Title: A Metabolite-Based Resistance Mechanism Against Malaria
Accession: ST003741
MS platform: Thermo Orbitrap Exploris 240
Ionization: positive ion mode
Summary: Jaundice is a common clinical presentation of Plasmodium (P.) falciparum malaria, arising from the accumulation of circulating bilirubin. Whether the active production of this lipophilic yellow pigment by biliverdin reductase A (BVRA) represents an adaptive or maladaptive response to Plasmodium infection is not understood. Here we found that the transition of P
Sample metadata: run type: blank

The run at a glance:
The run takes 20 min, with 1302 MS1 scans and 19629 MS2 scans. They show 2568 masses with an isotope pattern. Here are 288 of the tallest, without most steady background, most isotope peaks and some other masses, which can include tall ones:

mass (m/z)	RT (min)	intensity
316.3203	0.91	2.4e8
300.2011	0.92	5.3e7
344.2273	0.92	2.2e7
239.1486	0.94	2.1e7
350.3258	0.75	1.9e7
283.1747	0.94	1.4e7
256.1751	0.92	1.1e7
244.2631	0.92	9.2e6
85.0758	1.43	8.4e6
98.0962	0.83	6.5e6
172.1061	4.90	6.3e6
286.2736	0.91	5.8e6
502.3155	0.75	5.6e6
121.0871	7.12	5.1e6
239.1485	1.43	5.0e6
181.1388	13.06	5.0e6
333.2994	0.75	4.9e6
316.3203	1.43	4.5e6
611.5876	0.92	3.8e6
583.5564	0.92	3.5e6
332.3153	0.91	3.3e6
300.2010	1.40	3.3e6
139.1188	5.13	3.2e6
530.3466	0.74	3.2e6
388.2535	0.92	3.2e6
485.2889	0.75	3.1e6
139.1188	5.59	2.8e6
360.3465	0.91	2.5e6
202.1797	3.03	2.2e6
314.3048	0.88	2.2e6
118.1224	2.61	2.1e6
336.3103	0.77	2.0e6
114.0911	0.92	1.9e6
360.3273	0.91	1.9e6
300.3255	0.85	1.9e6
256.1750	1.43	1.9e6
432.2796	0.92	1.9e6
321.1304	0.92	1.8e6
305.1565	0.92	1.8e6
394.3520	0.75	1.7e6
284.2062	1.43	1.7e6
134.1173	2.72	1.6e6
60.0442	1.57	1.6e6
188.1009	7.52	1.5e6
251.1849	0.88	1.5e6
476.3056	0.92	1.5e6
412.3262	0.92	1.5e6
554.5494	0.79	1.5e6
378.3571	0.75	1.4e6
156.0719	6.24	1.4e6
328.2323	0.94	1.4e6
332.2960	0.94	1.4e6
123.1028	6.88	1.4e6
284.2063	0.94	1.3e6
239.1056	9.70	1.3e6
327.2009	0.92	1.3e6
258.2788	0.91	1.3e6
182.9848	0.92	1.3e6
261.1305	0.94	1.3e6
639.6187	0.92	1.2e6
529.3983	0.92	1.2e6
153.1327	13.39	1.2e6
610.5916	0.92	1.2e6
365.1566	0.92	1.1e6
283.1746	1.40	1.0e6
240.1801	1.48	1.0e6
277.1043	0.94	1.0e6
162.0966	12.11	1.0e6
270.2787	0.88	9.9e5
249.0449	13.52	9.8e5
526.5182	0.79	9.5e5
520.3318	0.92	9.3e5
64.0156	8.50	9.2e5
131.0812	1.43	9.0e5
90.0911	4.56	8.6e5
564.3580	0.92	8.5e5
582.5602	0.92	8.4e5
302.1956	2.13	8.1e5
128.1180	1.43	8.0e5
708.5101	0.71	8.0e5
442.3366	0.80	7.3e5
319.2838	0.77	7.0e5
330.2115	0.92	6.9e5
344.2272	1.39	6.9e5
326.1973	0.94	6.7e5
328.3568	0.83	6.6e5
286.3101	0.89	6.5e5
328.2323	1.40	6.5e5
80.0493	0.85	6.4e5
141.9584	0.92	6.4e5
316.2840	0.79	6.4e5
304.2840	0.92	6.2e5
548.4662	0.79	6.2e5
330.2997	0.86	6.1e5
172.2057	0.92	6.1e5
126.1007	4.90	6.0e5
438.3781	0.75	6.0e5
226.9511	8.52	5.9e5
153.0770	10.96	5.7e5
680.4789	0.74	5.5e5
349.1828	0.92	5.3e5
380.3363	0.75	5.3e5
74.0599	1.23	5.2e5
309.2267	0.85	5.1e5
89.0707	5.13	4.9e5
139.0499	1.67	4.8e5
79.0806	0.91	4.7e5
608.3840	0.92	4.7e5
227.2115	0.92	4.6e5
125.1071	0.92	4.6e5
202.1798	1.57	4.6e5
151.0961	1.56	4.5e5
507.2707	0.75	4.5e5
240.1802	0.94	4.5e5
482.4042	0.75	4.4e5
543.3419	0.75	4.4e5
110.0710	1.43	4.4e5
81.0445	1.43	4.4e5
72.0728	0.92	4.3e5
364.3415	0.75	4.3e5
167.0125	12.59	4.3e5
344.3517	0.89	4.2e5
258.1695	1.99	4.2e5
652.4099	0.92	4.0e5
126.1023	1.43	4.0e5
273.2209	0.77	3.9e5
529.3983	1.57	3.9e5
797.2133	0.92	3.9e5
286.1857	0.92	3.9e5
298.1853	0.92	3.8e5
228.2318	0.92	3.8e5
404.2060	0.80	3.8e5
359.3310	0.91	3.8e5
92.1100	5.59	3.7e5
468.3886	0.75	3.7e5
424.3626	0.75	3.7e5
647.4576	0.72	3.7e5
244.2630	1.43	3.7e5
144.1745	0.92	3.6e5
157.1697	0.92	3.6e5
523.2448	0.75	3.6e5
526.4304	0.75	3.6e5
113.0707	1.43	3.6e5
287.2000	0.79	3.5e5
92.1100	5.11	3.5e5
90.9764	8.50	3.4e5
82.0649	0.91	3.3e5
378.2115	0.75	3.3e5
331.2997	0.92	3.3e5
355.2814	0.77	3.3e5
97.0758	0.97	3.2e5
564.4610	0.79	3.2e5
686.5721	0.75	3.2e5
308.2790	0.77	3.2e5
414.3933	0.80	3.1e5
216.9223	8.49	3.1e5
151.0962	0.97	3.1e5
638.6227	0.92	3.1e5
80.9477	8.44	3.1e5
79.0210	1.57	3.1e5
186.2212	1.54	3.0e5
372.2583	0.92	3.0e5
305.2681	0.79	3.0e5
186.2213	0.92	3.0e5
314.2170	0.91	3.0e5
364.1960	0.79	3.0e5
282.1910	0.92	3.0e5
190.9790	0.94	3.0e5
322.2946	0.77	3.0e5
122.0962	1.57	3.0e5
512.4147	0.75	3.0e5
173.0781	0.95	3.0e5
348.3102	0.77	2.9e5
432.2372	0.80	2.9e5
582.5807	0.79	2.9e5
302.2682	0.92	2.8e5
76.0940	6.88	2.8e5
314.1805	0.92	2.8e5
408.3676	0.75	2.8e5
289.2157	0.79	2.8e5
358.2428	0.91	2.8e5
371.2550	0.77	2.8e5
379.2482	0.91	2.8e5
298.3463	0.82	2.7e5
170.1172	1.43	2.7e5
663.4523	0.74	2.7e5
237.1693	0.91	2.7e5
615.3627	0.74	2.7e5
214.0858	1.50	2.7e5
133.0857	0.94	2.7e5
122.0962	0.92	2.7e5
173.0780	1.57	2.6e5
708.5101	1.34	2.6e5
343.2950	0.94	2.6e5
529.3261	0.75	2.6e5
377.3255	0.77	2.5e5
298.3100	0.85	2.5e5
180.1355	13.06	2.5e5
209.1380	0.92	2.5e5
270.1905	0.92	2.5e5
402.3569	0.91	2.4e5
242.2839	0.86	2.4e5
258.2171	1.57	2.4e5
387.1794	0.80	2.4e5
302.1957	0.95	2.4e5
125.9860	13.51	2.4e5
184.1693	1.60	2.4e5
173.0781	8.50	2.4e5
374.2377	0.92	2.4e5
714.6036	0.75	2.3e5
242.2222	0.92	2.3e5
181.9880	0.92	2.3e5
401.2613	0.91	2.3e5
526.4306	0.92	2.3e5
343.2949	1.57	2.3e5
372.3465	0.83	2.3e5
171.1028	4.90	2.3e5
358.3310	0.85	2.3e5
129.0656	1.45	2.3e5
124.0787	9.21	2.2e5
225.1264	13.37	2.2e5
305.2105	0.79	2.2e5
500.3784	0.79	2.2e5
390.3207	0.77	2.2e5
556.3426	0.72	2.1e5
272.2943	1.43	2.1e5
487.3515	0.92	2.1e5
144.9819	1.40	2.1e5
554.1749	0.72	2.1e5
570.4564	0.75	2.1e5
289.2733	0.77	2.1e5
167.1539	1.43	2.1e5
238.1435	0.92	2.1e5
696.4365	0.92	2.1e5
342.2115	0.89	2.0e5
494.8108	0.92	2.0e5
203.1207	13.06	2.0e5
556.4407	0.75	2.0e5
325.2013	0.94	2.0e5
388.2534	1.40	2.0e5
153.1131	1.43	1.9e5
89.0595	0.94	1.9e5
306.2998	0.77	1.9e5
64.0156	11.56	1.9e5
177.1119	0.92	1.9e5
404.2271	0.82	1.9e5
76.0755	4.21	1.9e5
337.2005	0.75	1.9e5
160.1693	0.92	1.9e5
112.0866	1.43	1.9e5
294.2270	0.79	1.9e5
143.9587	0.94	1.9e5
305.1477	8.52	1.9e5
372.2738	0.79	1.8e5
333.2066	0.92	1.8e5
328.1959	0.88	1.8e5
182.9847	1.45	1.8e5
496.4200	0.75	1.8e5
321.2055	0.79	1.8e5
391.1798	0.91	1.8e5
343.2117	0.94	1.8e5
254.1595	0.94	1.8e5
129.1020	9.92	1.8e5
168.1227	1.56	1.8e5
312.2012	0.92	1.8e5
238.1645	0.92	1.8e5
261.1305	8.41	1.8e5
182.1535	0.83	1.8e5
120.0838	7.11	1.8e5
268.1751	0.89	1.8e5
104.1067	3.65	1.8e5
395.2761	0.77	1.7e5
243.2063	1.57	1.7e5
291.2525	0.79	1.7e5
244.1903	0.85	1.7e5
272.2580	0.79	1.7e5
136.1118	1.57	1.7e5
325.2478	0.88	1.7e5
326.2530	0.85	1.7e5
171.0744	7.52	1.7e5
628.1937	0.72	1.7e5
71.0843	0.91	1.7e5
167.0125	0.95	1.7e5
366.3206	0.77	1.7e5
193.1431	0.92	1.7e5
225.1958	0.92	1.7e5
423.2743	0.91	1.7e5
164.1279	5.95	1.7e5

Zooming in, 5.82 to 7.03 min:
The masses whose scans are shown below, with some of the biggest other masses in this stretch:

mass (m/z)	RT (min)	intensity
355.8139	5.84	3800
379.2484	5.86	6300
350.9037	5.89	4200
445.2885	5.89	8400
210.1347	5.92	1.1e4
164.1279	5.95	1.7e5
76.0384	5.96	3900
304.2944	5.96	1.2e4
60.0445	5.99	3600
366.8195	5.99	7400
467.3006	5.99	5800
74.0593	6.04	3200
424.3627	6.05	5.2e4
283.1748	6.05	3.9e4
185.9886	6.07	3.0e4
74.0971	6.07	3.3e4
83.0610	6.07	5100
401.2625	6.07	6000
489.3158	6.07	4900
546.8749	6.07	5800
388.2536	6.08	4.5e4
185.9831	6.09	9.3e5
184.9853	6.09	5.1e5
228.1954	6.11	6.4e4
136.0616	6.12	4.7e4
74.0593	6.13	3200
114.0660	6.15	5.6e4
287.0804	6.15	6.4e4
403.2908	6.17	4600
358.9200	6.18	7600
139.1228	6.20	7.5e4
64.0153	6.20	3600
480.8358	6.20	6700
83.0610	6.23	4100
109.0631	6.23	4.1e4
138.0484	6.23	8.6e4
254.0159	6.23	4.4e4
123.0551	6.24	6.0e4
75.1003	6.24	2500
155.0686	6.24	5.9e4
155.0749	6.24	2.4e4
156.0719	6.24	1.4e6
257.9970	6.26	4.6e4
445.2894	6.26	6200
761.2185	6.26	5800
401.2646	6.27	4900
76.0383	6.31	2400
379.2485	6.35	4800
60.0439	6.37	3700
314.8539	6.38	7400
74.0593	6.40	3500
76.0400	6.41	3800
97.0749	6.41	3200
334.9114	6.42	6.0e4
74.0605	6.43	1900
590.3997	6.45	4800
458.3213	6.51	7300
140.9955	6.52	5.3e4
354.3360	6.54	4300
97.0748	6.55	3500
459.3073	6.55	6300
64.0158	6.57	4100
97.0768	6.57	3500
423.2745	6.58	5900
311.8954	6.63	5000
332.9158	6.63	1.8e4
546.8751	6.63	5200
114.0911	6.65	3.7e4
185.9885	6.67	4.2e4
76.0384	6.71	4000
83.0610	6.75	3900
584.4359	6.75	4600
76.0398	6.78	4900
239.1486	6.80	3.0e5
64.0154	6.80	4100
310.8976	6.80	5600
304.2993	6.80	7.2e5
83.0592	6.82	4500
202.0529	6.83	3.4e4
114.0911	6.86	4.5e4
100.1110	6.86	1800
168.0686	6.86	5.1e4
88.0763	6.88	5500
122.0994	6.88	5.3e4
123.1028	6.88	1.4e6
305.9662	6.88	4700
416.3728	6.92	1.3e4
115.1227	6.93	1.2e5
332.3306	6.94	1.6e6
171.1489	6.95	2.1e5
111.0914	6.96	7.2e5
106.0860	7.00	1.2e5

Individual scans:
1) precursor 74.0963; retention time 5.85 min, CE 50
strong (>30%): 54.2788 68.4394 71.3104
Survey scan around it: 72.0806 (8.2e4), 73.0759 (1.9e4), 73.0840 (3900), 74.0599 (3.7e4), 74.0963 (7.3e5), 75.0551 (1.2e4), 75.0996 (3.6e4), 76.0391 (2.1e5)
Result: The ion is C4H12N+. A better scan would help confirm this. Some main peaks are unassigned, so the spectrum may be mixed.

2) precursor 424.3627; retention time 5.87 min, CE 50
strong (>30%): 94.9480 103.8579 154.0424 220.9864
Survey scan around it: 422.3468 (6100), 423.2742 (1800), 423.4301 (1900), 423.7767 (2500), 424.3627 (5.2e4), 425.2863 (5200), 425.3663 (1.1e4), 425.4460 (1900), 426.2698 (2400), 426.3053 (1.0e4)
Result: Tentative composition C22H50NO6+. A better scan would help confirm this. Some main peaks are unassigned, so the spectrum may be mixed.

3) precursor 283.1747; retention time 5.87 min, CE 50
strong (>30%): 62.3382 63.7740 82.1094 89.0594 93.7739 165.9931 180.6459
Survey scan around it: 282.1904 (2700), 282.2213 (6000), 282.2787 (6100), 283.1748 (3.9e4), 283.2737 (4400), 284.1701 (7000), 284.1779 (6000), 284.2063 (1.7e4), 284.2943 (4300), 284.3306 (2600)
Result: Tentative composition C12H27O7+. A better scan would help confirm this. Some main peaks are unassigned, so the spectrum may be mixed.

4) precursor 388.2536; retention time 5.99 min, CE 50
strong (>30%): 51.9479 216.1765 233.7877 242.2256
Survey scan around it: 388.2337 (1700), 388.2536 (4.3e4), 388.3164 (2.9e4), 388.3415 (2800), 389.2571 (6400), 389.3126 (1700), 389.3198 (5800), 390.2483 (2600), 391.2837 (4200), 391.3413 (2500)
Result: Tentative composition C16H38NO9+. A better scan would help confirm this. Some main peaks are unassigned, so the spectrum may be mixed.

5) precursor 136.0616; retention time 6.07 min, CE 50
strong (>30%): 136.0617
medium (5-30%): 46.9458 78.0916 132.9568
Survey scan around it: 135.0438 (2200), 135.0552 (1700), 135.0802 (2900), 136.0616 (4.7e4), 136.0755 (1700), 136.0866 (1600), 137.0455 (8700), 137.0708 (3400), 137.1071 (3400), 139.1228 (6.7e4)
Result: The ion is C5H6N5+. A better scan would help confirm this.

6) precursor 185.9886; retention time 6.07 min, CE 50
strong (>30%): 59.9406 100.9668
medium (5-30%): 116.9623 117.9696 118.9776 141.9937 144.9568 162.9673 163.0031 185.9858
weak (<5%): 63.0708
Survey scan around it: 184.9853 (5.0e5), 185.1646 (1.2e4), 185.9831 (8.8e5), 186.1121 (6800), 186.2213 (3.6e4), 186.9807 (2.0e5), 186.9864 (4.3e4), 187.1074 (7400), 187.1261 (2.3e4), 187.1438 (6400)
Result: Reads as inorganic or metal-containing ion. The spectrum may be mixed.

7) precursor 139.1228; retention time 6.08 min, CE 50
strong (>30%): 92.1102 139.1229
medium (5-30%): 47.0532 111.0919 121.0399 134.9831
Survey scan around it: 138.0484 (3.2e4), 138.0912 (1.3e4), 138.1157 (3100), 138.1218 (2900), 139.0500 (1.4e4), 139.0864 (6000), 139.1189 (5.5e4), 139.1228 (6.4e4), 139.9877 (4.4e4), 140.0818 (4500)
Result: The ion is C8H15N2+. A better scan would help confirm this. The spectrum may be mixed.

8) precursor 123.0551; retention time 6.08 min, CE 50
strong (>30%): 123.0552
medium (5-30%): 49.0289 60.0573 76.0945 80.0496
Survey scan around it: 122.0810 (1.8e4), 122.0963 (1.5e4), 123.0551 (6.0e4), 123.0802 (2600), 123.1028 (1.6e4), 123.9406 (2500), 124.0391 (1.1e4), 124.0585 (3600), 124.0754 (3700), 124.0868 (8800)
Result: The ion is C6H7N2O+. A better scan would help confirm this.

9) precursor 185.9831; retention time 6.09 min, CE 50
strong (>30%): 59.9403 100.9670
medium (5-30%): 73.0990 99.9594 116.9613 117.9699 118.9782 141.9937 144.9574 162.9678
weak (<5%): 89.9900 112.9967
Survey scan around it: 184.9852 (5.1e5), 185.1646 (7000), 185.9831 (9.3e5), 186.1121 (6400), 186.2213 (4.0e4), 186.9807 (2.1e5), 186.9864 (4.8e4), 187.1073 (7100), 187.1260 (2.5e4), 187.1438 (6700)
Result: Reads as inorganic or metal-containing ion.

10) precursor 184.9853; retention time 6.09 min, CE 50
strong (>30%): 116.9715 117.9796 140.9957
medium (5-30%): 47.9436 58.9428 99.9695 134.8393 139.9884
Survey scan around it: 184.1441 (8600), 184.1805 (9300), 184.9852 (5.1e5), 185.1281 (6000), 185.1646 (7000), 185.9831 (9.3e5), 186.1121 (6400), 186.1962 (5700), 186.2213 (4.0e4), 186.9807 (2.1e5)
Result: Reads as inorganic or metal-containing ion.

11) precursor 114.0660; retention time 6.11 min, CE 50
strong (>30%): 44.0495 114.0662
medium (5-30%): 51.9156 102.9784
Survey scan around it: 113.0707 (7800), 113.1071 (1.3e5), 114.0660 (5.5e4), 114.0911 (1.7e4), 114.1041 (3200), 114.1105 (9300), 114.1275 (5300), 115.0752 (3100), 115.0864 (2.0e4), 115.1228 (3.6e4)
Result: Ion C4H8N3O+, likely [M+H]+ of C4H7N3O; structure open.
Peaks: 44.0495 = C2H6N+ (C2H2N2O lost); 114.0662 = C4H8N3O+ (precursor)
Chance of each structure for C4H7N3O [M+H]+: 0.26 Creatinine, CN1CC(=O)NC1=N; 0.74 other

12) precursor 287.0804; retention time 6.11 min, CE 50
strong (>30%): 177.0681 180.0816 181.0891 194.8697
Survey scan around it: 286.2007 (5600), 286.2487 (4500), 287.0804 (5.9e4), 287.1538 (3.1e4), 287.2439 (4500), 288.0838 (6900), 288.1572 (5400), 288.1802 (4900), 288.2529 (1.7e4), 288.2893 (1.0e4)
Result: Tentative composition C9H21O6P2+. A better scan would help confirm this.

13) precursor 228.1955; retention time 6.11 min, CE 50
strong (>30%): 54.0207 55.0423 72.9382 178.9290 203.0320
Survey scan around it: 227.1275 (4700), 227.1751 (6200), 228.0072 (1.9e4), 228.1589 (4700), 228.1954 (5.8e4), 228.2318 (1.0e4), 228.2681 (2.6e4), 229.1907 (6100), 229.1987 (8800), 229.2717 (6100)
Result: Tentative composition C13H26NO2+. Some main peaks are unassigned, so the spectrum may be mixed. The spectrum may be mixed.

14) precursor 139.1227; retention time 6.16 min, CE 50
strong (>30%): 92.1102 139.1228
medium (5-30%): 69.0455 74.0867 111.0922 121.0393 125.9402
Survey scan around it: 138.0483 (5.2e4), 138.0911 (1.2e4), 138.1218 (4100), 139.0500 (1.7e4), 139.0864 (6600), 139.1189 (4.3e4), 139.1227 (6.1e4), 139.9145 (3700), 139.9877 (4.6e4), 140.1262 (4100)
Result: The ion is C8H15N2+. A better scan would help confirm this. The spectrum may be mixed.

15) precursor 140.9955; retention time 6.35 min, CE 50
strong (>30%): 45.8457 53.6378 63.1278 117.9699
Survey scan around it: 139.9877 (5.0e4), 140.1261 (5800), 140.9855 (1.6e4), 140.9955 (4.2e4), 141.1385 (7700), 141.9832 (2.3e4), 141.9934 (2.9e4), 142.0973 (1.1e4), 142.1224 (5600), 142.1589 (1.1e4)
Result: Reads as inorganic or metal-containing ion. A better scan would help confirm this.

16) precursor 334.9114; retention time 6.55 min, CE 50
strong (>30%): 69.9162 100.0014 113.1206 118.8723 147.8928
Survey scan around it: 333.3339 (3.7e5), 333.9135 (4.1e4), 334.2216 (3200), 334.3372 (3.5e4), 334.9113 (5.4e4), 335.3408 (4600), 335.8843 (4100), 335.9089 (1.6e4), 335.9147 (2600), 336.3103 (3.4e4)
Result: Reads as inorganic or metal-containing ion.

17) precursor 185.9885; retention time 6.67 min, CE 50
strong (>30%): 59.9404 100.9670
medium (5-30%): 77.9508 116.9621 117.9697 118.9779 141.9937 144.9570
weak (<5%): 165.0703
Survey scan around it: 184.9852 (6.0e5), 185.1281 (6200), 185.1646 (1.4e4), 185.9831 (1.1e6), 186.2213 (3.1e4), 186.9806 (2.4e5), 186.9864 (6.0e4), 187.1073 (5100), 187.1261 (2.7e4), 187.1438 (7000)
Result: Reads as inorganic or metal-containing ion. The spectrum may be mixed.

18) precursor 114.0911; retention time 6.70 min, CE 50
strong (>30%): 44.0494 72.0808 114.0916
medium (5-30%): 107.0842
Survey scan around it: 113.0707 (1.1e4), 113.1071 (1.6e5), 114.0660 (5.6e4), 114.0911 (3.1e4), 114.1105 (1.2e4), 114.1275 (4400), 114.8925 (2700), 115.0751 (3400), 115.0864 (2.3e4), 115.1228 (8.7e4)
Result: Ion C6H12NO+, likely [M+H]+ of C6H11NO; structure open. The spectrum may be mixed.
Peaks: 44.0494 = C2H6N+ (C4H6O lost); 72.0808 = C4H10N+ (C2H2O lost); 114.0916 = C6H12NO+ (precursor)
Chance of each structure for C6H11NO [M+H]+: 0.09 1-(2,3-dimethylaziridin-1-yl)ethanone, CC(=O)N1C(C)C1C; 0.06 1-(2,2-dimethylaziridin-1-yl)ethanone, CC(=O)N1CC1(C)C; 0.04 N-acetylpyrrolidine, CC(=O)N1CCCC1; 0.81 other

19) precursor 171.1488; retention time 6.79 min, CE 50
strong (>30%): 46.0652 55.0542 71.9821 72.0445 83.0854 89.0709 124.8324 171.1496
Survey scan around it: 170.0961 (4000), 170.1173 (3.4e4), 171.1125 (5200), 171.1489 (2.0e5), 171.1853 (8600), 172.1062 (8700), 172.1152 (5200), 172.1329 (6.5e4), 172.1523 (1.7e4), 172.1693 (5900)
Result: C9H18N2O, seen as [M+H]+; assigned to 3-Cyclohexyl-1,1-dimethylurea, CN(C)C(=O)NC1CCCCC1. Class: Organic carbonic acids and derivatives.
Peaks: 46.0652 = C2H8N+; 55.0542 = C4H7+; 72.0445 = C3H6NO+ (C6H13N lost); 83.0854 = C6H11+ (piece *C1CCCCC1); 89.0709 = C3H9N2O+ (C6H10 lost); 171.1496 = C9H19N2O+ (precursor)
Chance of each structure for C9H18N2O [M+H]+: 0.91 3-Cyclohexyl-1,1-dimethylurea, CN(C)C(=O)NC1CCCCC1; 0.09 other

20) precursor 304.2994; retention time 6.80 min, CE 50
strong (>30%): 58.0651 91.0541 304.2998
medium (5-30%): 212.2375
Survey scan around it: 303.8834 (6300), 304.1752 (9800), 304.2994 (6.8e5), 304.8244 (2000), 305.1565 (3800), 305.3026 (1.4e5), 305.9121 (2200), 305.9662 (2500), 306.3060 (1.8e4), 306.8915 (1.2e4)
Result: The ion is C21H38N+.
Peaks: 58.0651 = C3H8N+; 91.0541 = C7H7+; 212.2375 = C14H30N+ (C7H8 lost); 304.2998 = C21H38N+ (precursor)

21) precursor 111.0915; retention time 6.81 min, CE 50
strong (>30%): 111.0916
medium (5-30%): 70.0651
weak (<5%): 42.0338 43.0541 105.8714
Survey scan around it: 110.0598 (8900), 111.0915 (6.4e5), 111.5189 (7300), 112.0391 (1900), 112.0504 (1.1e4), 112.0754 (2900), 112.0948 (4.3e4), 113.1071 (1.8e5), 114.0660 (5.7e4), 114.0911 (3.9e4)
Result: The ion is C6H11N2+.
Peaks: 42.0338 = C2H4N+ (C4H7N lost); 43.0541 = C3H7+ (C3H4N2 lost); 70.0651 = C4H8N+ (C2H3N lost); 111.0916 = C6H11N2+ (precursor)

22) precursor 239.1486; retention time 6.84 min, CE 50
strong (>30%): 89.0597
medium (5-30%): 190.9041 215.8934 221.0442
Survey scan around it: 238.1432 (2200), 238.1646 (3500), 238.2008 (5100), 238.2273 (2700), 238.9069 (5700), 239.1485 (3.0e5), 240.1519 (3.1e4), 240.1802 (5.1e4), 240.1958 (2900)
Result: The ion is C10H23O6+.
Peaks: 89.0597 = C4H9O2+
Chance of each structure for C10H22O6 [M+H]+: 0.30 pentaethylene glycol, OCCOCCOCCOCCOCCO; 0.70 other

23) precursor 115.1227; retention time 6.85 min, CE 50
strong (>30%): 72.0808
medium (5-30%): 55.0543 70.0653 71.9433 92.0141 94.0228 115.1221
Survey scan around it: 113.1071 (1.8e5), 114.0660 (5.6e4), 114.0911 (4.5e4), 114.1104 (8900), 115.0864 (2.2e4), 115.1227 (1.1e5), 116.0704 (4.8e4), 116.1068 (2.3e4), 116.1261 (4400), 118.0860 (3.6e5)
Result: Ion C6H15N2+, likely [M+H]+ of C6H14N2; structure open.
Peaks: 55.0543 = C4H7+ (C2H8N2 lost); 70.0653 = C4H8N+ (C2H7N lost); 72.0808 = C4H10N+ (C2H5N lost); 115.1221 = C6H15N2+ (precursor)
Chance of each structure for C6H14N2 [M+H]+: 0.05 2,4,5-trimethylimidazolidine, CC1NC(C)C(C)N1; 0.04 2-methyl-1,3-diazepane, CC1NCCCCN1; 0.04 N'-ethenylbutane-1,4-diamine, C=CNCCCCN; 0.03 2-(aziridin-1-yl)-2-methylpropan-1-amine, CC(C)(CN)N1CC1; 0.84 other

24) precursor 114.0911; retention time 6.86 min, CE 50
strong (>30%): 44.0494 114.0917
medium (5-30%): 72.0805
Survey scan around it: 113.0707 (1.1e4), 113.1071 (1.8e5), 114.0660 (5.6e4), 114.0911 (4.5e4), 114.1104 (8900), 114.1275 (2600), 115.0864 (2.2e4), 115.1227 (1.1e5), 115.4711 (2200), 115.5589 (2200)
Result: The ion is C6H12NO+.
Peaks: 44.0494 = C2H6N+ (C4H6O lost); 72.0805 = C4H10N+ (C2H2O lost); 114.0917 = C6H12NO+ (precursor)

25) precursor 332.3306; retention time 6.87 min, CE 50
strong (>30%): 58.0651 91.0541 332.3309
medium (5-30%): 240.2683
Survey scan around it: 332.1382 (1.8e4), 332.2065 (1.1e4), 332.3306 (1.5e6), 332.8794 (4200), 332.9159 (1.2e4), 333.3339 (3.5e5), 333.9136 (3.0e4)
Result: The ion is C23H42N+.
Peaks: 58.0651 = C3H8N+; 91.0541 = C7H7+; 240.2683 = C16H34N+ (C7H8 lost); 332.3309 = C23H42N+ (precursor)

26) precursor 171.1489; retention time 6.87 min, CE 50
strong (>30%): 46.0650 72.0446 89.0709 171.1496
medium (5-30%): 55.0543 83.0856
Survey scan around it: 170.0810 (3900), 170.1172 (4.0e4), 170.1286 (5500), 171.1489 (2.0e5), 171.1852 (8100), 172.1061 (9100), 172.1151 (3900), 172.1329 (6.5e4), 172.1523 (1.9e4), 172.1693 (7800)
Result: C9H18N2O, seen as [M+H]+; assigned to 3-Cyclohexyl-1,1-dimethylurea, CN(C)C(=O)NC1CCCCC1. Class: Organic carbonic acids and derivatives.
Peaks: 46.0650 = C2H8N+; 55.0543 = C4H7+; 72.0446 = C3H6NO+ (C6H13N lost); 83.0856 = C6H11+ (piece *C1CCCCC1); 89.0709 = C3H9N2O+ (C6H10 lost); 171.1496 = C9H19N2O+ (precursor)
Chance of each structure for C9H18N2O [M+H]+: 0.92 3-Cyclohexyl-1,1-dimethylurea, CN(C)C(=O)NC1CCCCC1; 0.08 other

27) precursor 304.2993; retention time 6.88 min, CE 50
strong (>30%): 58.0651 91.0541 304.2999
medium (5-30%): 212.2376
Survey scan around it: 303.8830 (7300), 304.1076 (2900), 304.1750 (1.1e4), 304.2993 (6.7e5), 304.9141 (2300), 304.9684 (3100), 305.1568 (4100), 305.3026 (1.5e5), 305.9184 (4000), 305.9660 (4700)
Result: [M]+ of C21H38N: Benzododecinium, CCCCCCCCCCCC[N+](C)(C)Cc1ccccc1, or an isomer much like it. Class: Benzene and substituted derivatives.
Peaks: 58.0651 = C3H8N+; 91.0541 = C7H7+; 212.2376 = C14H30N+ (C7H8 lost); 304.2999 = C21H38N+ (precursor)

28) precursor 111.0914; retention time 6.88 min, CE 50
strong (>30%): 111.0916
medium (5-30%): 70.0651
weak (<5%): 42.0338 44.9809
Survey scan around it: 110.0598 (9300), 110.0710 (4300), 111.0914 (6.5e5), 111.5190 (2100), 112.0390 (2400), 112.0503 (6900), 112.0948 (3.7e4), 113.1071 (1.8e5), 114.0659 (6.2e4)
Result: The ion is C6H11N2+.
Peaks: 42.0338 = C2H4N+ (C4H7N lost); 70.0651 = C4H8N+ (C2H3N lost); 111.0916 = C6H11N2+ (precursor)

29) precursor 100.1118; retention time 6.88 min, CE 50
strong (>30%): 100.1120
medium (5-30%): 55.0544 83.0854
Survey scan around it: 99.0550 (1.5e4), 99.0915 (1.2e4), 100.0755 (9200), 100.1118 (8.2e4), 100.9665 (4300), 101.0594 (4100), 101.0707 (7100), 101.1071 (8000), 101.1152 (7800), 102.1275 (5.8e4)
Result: The ion is C6H14N+.
Peaks: 55.0544 = C4H7+ (C2H7N lost); 83.0854 = C6H11+ (NH3 lost); 100.1120 = C6H14N+ (precursor)

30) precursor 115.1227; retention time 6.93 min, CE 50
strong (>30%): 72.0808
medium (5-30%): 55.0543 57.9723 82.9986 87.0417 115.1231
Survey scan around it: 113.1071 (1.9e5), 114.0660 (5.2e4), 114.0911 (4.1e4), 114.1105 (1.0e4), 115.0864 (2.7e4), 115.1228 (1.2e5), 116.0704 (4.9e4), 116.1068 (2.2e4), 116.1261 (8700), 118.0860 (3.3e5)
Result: The ion is C6H15N2+.
Peaks: 55.0543 = C4H7+ (C2H8N2 lost); 72.0808 = C4H10N+ (C2H5N lost); 115.1231 = C6H15N2+ (precursor)

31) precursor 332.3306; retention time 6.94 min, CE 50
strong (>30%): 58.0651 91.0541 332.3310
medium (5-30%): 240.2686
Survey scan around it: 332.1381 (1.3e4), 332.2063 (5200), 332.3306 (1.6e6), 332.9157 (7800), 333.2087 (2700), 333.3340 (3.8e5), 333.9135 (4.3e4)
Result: [M]+ of C23H42N: Benzyl-dimethyl-tetradecylammonium, CCCCCCCCCCCCCC[N+](C)(C)Cc1ccccc1, or an isomer much like it. Class: Benzene and substituted derivatives.
Peaks: 58.0651 = C3H8N+; 91.0541 = C7H7+; 240.2686 = C16H34N+ (C7H8 lost); 332.3310 = C23H42N+ (precursor)

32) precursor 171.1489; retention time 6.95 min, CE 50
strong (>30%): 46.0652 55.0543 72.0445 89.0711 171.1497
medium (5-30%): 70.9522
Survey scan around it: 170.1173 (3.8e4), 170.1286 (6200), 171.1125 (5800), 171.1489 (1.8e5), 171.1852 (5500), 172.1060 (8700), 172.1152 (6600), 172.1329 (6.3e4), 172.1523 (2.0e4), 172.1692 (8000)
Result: Ion C9H19N2O+, likely [M+H]+ of C9H18N2O; structure open. Class: Organic carbonic acids and derivatives.
Peaks: 46.0652 = C2H8N+; 55.0543 = C4H7+; 72.0445 = C3H6NO+ (C6H13N lost); 89.0711 = C3H9N2O+ (C6H10 lost); 171.1497 = C9H19N2O+ (precursor)
Chance of each structure for C9H18N2O [M+H]+: 0.31 3-Cyclohexyl-1,1-dimethylurea, CN(C)C(=O)NC1CCCCC1; 0.69 other

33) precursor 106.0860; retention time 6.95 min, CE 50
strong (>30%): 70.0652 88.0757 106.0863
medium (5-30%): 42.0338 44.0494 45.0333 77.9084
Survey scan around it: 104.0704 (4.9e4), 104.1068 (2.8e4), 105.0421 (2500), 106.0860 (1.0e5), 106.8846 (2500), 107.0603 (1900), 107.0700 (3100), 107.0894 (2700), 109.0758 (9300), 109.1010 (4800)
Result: Putatively Diethanolamine (C4H11NO2, [M+H]+): OCCNCCO.
Peaks: 42.0338 = C2H4N+; 44.0494 = C2H6N+ (C2H6O2 lost); 45.0333 = C2H5O+ (C2H7NO lost); 70.0652 = C4H8N+ (2 H2O lost); 88.0757 = C4H10NO+ (H2O lost); 106.0863 = C4H12NO2+ (precursor)

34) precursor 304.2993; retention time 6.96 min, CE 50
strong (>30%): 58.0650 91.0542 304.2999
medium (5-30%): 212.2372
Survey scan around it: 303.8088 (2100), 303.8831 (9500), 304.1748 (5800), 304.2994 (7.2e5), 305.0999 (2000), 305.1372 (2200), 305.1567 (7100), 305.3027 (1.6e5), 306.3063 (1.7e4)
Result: The ion is C21H38N+.
Peaks: 58.0650 = C3H8N+; 91.0542 = C7H7+; 212.2372 = C14H30N+ (C7H8 lost); 304.2999 = C21H38N+ (precursor)

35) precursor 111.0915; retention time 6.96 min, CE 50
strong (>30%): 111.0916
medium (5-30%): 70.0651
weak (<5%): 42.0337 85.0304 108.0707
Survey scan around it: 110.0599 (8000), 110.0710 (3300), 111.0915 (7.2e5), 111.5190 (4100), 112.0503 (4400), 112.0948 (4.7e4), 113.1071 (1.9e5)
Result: The ion is C6H11N2+.
Peaks: 42.0337 = C2H4N+ (C4H7N lost); 70.0651 = C4H8N+ (C2H3N lost); 111.0916 = C6H11N2+ (precursor)

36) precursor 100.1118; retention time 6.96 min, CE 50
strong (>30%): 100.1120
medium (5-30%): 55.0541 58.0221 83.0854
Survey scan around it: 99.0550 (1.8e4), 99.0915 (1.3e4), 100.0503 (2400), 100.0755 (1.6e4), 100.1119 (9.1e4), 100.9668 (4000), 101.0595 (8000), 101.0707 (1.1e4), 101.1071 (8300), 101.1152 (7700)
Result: The ion is C6H14N+.
Peaks: 55.0541 = C4H7+ (C2H7N lost); 83.0854 = C6H11+ (NH3 lost); 100.1120 = C6H14N+ (precursor)

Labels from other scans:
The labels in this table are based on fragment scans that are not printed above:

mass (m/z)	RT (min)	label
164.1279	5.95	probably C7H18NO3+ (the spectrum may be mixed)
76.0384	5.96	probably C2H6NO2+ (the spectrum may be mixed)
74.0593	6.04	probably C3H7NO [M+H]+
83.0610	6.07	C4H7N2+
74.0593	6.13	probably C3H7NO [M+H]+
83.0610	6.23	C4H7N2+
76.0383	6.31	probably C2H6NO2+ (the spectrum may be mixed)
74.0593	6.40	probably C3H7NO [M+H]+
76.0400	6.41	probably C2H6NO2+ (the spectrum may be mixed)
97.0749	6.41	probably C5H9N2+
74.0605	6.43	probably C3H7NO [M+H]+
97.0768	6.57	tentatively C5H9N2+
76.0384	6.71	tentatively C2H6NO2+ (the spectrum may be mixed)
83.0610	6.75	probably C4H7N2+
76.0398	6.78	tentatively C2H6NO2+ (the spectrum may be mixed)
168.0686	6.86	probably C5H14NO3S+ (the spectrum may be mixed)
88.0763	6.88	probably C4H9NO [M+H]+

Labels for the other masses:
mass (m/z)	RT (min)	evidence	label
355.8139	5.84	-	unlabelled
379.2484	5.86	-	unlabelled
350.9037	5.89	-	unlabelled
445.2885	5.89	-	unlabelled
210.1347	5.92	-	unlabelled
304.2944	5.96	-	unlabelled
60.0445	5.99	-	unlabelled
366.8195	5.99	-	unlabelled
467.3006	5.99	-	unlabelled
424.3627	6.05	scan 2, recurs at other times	tentatively C22H50NO6+ (the spectrum may be mixed) (perhaps background, or a peak's tail)
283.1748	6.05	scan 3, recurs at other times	tentatively C12H27O7+ (the spectrum may be mixed) (perhaps background, or a peak's tail)
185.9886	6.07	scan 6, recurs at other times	probably an inorganic or metal-containing ion (perhaps background, or a peak's tail)
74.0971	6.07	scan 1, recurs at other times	probably C4H12N+ (the spectrum may be mixed) (perhaps background, or a peak's tail)
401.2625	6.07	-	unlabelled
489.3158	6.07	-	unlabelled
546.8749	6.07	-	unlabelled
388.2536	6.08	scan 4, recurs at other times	tentatively C16H38NO9+ (the spectrum may be mixed) (perhaps background, or a peak's tail)
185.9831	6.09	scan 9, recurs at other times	probably an inorganic or metal-containing ion (perhaps background, or a peak's tail)
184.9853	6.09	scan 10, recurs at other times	probably an inorganic or metal-containing ion (perhaps background, or a peak's tail)
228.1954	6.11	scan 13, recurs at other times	tentatively C13H26NO2+ (the spectrum may be mixed) (perhaps background, or a peak's tail)
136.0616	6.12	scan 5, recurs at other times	probably C5H6N5+ (perhaps background, or a peak's tail)
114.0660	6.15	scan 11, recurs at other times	probably C4H7N3O [M+H]+ (perhaps background, or a peak's tail)
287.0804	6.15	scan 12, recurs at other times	tentatively C9H21O6P2+ (perhaps background, or a peak's tail)
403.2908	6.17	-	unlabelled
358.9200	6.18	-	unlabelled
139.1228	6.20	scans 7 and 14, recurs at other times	probably C8H15N2+ (the spectrum may be mixed) (perhaps background, or a peak's tail)
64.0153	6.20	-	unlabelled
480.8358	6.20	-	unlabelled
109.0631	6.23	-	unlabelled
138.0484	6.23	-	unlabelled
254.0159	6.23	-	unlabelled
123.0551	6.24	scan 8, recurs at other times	probably C6H7N2O+ (perhaps background, or a peak's tail)
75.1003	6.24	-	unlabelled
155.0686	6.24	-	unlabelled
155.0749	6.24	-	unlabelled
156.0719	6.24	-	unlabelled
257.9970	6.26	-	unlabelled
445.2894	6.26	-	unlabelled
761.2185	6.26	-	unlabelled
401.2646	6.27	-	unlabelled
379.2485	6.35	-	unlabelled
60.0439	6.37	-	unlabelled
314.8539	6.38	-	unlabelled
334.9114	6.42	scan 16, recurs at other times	probably an inorganic or metal-containing ion (perhaps background, or a peak's tail)
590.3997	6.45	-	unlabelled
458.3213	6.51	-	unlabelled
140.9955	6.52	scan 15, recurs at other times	probably an inorganic or metal-containing ion (perhaps background, or a peak's tail)
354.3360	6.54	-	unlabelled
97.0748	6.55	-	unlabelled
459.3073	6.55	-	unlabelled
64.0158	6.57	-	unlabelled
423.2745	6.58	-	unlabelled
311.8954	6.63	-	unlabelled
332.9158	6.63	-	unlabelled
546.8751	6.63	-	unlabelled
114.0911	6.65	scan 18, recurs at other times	probably C6H11NO [M+H]+ (the spectrum may be mixed) (perhaps background, or a peak's tail)
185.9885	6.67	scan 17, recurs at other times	probably an inorganic or metal-containing ion (perhaps background, or a peak's tail)
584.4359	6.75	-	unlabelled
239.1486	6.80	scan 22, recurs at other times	C10H23O6+ (perhaps background, or a peak's tail)
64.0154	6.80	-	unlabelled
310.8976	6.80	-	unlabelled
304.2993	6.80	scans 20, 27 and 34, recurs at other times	Benzododecinium or an isomer, C21H38N [M]+, usually a lab contaminant (perhaps background, or a peak's tail)
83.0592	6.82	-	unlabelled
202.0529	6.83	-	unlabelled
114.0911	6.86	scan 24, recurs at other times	C6H12NO+ (perhaps background, or a peak's tail)
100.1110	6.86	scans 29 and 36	C6H14N+
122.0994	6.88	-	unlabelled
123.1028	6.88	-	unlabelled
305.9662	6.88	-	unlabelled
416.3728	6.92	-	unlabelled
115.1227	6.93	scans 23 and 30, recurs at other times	probably C6H14N2 [M+H]+ (perhaps background, or a peak's tail)
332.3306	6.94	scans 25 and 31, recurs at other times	Benzyl-dimethyl-tetradecylammonium or an isomer, C23H42N [M]+, usually a lab contaminant (perhaps background, or a peak's tail)
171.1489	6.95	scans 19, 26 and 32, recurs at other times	3-Cyclohexyl-1,1-dimethylurea, C9H18N2O [M+H]+ (perhaps background, or a peak's tail)
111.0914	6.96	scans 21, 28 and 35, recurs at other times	C6H11N2+ (perhaps background, or a peak's tail)
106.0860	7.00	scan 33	putatively Diethanolamine, C4H11NO2 [M+H]+, usually a lab contaminant